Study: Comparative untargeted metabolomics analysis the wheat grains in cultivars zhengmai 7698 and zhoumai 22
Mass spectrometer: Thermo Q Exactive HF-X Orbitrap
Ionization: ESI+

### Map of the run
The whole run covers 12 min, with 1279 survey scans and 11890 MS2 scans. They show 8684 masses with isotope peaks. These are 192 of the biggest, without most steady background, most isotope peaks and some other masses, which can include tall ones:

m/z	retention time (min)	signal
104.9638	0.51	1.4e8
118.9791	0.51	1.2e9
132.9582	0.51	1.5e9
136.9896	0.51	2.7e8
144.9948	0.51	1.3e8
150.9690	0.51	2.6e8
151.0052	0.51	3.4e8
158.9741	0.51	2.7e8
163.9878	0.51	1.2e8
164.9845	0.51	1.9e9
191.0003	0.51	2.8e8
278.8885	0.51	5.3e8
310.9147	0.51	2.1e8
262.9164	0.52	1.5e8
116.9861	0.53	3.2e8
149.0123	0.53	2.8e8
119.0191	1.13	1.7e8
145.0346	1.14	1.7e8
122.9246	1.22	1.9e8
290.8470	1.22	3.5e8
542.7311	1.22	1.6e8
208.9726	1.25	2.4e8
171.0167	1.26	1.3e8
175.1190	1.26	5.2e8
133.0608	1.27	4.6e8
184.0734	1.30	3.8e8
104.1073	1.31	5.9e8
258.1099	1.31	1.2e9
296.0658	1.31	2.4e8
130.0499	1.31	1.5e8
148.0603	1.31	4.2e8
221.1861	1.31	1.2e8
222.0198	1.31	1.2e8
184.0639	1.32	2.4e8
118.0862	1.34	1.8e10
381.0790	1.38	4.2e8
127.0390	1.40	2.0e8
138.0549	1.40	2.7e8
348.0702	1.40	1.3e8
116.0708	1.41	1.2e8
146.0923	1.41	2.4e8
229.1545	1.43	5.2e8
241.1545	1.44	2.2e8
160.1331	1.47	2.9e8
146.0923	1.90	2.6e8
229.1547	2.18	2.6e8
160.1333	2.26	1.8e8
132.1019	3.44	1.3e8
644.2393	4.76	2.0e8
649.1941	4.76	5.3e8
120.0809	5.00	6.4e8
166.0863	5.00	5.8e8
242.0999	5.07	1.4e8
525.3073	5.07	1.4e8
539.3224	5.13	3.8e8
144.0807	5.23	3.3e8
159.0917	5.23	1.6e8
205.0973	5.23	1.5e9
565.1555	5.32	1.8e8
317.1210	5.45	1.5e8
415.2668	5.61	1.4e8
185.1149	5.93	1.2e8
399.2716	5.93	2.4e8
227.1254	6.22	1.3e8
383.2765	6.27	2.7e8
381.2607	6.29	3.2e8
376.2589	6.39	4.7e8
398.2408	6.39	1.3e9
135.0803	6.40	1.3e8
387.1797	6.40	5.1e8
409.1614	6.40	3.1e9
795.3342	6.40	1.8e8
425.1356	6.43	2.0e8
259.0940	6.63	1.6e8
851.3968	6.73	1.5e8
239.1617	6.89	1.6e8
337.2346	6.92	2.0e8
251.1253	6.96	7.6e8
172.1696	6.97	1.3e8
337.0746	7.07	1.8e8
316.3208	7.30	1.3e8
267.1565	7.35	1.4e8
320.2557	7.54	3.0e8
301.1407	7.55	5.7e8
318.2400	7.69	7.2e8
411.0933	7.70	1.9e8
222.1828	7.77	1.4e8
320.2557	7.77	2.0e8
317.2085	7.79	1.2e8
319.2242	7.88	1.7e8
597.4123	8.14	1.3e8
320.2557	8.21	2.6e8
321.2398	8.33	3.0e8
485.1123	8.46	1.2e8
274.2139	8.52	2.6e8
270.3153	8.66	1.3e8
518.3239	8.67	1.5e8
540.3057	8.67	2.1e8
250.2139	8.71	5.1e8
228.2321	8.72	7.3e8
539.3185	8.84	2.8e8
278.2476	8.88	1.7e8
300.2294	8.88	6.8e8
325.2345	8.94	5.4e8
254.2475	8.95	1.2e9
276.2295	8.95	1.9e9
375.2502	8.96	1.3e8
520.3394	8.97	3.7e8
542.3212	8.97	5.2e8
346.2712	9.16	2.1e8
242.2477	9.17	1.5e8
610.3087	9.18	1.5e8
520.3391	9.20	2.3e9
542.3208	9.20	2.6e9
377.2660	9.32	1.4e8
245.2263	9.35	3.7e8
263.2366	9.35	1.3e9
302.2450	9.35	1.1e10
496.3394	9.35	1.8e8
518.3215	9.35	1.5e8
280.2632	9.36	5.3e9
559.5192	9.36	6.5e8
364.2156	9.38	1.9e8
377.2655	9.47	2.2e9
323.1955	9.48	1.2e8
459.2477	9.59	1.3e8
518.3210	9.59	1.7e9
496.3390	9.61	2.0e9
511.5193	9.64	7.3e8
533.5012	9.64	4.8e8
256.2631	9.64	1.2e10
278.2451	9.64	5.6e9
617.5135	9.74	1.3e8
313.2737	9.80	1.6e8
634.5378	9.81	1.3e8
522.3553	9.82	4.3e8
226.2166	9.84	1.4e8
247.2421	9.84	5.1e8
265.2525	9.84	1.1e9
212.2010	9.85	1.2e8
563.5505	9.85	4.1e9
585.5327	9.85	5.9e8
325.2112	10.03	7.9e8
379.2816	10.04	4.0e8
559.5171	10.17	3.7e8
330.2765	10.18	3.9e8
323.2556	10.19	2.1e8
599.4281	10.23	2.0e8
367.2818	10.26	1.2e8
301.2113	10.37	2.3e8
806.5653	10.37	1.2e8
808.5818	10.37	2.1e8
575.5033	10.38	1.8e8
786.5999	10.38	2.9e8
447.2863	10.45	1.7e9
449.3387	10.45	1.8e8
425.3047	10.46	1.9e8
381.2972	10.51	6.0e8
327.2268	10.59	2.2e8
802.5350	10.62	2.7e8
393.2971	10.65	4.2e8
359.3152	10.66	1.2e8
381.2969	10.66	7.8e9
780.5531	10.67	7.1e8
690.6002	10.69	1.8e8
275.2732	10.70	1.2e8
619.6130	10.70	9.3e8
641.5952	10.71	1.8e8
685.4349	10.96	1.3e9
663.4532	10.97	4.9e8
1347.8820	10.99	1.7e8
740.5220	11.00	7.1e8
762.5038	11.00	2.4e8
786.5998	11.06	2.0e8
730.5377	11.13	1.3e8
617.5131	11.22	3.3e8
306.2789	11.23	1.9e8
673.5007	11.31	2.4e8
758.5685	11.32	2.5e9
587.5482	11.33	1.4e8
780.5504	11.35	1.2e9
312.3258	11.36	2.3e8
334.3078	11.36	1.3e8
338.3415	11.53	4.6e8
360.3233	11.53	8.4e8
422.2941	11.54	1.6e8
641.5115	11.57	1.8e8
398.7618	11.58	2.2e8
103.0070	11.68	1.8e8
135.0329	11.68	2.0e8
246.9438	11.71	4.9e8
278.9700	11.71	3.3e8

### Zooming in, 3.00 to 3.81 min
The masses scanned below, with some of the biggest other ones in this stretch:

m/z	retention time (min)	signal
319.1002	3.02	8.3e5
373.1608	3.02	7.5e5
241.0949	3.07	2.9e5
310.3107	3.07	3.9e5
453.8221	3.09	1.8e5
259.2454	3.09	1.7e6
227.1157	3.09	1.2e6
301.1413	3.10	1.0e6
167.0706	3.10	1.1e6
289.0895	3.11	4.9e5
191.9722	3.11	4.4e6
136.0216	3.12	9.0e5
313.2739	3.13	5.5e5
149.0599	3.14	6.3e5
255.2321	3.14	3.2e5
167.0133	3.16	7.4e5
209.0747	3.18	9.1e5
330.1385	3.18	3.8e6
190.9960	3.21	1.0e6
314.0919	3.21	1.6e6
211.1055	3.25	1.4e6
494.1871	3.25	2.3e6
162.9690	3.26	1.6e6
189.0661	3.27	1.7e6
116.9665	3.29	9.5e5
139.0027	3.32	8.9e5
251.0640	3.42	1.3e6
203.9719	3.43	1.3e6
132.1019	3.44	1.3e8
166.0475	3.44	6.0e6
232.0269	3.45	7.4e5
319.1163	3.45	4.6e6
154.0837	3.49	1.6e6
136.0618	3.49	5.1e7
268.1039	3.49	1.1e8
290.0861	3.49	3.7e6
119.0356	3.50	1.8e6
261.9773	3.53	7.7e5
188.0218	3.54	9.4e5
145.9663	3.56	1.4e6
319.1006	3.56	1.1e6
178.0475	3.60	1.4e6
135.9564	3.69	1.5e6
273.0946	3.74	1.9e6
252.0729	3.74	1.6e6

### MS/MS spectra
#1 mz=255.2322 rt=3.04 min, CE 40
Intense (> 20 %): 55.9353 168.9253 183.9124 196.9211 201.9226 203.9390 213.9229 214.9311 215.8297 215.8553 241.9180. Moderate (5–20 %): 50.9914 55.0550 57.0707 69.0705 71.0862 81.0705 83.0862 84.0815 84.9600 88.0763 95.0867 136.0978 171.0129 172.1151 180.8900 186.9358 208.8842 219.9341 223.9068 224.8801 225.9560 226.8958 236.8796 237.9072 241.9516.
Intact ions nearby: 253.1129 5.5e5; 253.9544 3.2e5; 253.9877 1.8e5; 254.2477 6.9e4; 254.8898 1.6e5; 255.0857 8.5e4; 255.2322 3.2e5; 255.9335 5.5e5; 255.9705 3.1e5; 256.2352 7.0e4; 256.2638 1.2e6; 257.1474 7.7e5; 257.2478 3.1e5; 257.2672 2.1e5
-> By mass alone: 83.0862 C6H11+, 81.0705 C6H9+, 71.0862 C5H11+, 69.0705 C5H9+, 57.0707 C4H9+, 55.0550 C4H7+. The spectrum may be mixed.

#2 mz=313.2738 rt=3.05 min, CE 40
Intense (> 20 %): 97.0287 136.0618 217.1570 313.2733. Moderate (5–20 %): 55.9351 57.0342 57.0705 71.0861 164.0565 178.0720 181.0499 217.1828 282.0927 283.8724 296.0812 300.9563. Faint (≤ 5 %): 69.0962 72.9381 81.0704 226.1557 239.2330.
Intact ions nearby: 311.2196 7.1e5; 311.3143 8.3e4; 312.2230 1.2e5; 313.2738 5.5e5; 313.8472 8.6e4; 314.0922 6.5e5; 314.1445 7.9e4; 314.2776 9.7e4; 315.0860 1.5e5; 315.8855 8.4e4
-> Best ion formula, uncertain: C19H37O3+. The call may need more than this one scan. Some main peaks are unassigned, so the spectrum may be mixed.

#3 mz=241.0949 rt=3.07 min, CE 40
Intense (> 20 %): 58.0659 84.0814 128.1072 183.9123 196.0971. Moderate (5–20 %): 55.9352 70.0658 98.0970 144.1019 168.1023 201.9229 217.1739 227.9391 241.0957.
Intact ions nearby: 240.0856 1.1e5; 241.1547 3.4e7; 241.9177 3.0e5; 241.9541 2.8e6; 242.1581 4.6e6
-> By mass alone: 128.1072 C7H14NO+, 98.0970 C6H12N+, 84.0814 C5H10N+, 70.0658 C4H8N+, 58.0659 C3H8N+. Candidate ion formulas, none certain: C12H14N2NaO2+, score 0.23. The spectrum may be mixed.

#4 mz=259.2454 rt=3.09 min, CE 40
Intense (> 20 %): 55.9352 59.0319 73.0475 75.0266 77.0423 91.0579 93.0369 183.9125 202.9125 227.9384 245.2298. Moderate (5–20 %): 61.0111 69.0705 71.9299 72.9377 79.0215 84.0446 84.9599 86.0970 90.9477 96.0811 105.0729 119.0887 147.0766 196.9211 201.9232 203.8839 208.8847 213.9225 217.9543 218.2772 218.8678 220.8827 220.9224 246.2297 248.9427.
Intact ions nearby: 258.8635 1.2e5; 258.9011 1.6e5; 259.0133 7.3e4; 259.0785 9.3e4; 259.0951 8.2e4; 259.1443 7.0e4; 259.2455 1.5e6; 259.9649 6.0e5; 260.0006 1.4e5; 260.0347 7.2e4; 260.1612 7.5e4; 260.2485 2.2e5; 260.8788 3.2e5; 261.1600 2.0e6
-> No confident match or formula.

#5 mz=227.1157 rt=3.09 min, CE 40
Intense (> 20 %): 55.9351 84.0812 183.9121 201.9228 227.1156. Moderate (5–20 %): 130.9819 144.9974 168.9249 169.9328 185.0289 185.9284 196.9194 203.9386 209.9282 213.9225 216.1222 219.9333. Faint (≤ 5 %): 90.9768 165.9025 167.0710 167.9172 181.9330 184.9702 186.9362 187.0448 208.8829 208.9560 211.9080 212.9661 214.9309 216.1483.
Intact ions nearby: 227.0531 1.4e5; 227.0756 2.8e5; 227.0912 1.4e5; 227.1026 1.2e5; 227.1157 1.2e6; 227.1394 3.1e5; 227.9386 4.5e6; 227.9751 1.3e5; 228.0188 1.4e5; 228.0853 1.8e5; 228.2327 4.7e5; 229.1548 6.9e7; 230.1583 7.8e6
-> Ion formula C12H16N2NaO+; adduct and structure open. Another ion of the same compound would help confirm this. Some main peaks are unassigned, so the spectrum may be mixed. The spectrum may be mixed.

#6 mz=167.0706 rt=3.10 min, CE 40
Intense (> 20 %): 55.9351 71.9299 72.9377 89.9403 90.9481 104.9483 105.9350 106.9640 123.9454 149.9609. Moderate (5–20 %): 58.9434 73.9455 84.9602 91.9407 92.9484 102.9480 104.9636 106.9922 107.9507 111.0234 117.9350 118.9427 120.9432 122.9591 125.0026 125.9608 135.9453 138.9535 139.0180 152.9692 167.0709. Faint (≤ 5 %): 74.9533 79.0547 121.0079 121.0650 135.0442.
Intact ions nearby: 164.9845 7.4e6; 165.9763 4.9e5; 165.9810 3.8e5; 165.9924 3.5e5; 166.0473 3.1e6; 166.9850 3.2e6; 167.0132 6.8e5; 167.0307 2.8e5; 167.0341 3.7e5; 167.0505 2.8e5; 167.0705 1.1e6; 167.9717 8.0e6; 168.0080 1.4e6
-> Best ion formula, uncertain: C9H11O3+. May be an in-source fragment. Some main peaks are unassigned, so the spectrum may be mixed. The spectrum may be mixed.

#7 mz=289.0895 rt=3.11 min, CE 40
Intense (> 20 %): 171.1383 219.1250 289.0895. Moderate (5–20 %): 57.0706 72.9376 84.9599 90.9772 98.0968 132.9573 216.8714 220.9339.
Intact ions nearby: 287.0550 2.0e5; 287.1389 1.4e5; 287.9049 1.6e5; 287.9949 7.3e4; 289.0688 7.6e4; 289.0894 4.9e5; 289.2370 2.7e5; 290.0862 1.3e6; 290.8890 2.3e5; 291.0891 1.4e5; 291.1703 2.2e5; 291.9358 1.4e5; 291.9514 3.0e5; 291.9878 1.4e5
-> Best ion formula, uncertain: C10H18NaO8+. The call may need more than this one scan.

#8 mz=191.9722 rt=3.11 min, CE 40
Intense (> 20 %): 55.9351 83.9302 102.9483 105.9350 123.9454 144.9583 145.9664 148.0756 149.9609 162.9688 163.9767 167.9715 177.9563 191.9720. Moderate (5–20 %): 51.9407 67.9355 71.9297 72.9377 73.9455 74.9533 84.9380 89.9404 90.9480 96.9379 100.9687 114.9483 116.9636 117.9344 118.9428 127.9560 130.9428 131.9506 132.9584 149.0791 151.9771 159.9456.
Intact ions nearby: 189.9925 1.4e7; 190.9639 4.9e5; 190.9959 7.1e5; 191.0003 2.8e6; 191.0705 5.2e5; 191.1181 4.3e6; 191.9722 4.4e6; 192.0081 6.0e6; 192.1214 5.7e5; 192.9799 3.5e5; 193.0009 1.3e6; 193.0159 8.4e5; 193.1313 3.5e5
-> Likely inorganic or metal-containing ion. (p = 0.80) The spectrum may be mixed.

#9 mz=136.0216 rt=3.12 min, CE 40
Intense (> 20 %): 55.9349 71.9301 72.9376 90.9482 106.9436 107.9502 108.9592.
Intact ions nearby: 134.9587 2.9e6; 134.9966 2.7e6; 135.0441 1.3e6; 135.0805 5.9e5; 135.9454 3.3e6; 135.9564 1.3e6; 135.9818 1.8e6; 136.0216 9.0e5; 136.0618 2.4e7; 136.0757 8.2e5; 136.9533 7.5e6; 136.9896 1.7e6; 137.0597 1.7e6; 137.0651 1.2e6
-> Likely inorganic or metal-containing ion. (p = 0.80) The spectrum may be mixed.

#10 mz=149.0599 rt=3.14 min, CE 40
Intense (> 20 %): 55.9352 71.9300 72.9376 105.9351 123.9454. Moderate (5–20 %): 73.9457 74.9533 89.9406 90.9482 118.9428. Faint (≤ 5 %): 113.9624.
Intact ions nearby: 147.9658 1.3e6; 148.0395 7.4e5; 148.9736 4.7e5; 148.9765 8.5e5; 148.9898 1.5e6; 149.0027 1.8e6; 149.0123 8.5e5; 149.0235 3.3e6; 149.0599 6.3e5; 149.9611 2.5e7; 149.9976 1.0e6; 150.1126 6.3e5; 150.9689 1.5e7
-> Likely inorganic or metal-containing ion. (p = 0.80) The spectrum may be mixed.

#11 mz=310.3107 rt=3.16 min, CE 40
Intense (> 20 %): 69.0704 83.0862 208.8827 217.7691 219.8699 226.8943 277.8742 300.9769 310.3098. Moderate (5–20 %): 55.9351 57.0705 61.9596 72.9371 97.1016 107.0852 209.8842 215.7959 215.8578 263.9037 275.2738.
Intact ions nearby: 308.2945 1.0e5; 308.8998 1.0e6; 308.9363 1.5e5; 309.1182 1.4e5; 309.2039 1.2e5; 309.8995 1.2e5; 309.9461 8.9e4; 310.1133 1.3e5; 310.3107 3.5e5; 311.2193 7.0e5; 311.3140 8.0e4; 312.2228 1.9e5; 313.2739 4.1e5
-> Best ion formula, uncertain: C20H40NO+. This scan alone may not settle the call. Some main peaks are unassigned, so the spectrum may be mixed.

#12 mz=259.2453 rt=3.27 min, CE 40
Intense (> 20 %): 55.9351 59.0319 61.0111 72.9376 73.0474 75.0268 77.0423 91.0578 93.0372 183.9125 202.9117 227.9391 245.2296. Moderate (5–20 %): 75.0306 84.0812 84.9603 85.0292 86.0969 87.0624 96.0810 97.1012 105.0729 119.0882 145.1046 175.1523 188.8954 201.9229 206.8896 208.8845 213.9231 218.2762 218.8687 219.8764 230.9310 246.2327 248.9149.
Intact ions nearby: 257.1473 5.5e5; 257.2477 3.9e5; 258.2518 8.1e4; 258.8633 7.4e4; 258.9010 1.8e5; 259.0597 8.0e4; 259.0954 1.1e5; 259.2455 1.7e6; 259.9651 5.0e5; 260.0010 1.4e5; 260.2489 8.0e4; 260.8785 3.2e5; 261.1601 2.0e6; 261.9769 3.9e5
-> Not annotated.

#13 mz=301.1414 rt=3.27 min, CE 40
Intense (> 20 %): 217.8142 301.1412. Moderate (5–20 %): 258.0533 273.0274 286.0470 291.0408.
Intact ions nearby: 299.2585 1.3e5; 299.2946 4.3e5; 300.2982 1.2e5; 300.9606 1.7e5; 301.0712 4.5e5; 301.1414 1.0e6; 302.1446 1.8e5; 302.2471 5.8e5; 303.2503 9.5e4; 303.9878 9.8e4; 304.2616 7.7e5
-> Ion formula C16H22NaO4+; adduct and structure open. Another ion of the same compound would help confirm this.

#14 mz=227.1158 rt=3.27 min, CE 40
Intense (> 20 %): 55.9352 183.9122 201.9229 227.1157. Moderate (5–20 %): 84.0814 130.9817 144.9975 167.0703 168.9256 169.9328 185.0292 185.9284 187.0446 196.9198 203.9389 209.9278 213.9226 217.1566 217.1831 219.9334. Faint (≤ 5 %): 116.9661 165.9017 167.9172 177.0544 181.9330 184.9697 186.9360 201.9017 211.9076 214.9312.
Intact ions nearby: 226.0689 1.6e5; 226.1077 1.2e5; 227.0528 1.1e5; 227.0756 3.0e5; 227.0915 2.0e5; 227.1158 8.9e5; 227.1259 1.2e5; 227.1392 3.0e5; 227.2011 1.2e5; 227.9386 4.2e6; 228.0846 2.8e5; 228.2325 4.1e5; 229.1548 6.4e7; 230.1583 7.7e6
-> Ion formula C12H16N2NaO+; adduct and structure open. Another ion of the same compound would help confirm this. Some main peaks are unassigned, so the spectrum may be mixed. The spectrum may be mixed.

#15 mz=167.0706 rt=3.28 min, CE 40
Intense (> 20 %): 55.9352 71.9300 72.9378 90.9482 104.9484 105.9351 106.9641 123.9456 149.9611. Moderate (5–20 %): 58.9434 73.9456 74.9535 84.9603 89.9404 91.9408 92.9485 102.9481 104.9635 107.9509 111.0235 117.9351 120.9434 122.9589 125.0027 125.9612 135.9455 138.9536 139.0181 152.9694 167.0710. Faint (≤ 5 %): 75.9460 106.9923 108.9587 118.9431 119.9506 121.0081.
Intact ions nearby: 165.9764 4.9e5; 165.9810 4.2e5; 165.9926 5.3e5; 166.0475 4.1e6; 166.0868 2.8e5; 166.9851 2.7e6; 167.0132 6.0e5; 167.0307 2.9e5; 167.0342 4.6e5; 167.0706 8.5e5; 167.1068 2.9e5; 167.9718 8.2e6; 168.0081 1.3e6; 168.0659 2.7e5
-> Likely inorganic or metal-containing ion. May be an in-source fragment. (p = 0.80) The spectrum may be mixed.

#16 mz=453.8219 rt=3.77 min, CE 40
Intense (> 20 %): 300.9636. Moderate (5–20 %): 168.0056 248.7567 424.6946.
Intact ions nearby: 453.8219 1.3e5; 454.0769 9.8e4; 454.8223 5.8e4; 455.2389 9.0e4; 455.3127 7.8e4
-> Likely inorganic or metal-containing ion. (p = 0.65)

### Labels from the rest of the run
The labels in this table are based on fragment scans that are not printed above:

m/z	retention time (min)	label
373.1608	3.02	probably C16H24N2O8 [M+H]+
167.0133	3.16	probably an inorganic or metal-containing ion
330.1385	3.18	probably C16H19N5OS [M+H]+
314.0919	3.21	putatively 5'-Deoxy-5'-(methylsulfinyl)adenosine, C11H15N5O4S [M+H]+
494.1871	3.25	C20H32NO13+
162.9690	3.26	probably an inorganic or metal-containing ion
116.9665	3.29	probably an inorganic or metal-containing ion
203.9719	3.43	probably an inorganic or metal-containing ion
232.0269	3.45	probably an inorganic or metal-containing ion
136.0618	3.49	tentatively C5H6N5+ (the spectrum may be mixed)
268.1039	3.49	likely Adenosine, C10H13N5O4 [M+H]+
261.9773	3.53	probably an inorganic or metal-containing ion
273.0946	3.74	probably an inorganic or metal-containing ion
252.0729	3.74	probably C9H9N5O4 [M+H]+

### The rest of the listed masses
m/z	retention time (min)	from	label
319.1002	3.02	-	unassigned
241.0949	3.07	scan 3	unassigned
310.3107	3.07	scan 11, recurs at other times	tentatively C20H40NO+ (the spectrum may be mixed) (perhaps background, or a peak's tail)
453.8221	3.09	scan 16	probably an inorganic or metal-containing ion
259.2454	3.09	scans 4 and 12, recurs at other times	unassigned (perhaps background, or a peak's tail)
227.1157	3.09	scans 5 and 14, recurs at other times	probably C12H16N2NaO+ (the spectrum may be mixed) (perhaps background, or a peak's tail)
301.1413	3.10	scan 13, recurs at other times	probably C16H22NaO4+ (perhaps background, or a peak's tail)
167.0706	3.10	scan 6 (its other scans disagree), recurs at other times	tentatively C9H11O3+ (the spectrum may be mixed) (perhaps background, or a peak's tail)
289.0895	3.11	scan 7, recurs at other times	tentatively C10H18NaO8+ (perhaps background, or a peak's tail)
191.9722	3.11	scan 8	probably an inorganic or metal-containing ion
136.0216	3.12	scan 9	probably an inorganic or metal-containing ion
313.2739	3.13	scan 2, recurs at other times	tentatively C19H37O3+ (the spectrum may be mixed) (perhaps background, or a peak's tail)
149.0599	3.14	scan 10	probably an inorganic or metal-containing ion
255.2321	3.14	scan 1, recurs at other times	unassigned (perhaps background, or a peak's tail)
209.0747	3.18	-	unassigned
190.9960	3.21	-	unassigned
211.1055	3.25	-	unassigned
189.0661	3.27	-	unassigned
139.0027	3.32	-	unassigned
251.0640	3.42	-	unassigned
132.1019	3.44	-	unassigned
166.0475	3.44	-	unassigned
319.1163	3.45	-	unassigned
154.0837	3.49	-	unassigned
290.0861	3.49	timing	probably [M+Na]+ of the molecule that gives 268.1039 (likely Adenosine)
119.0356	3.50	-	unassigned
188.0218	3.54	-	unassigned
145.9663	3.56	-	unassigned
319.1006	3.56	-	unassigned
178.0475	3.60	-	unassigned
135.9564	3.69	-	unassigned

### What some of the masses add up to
- At 3.49 min, 2 masses probably come from one molecule, likely Adenosine (C10H13N5O4): 268.1039 [M+H]+ and 290.0861 [M+Na]+.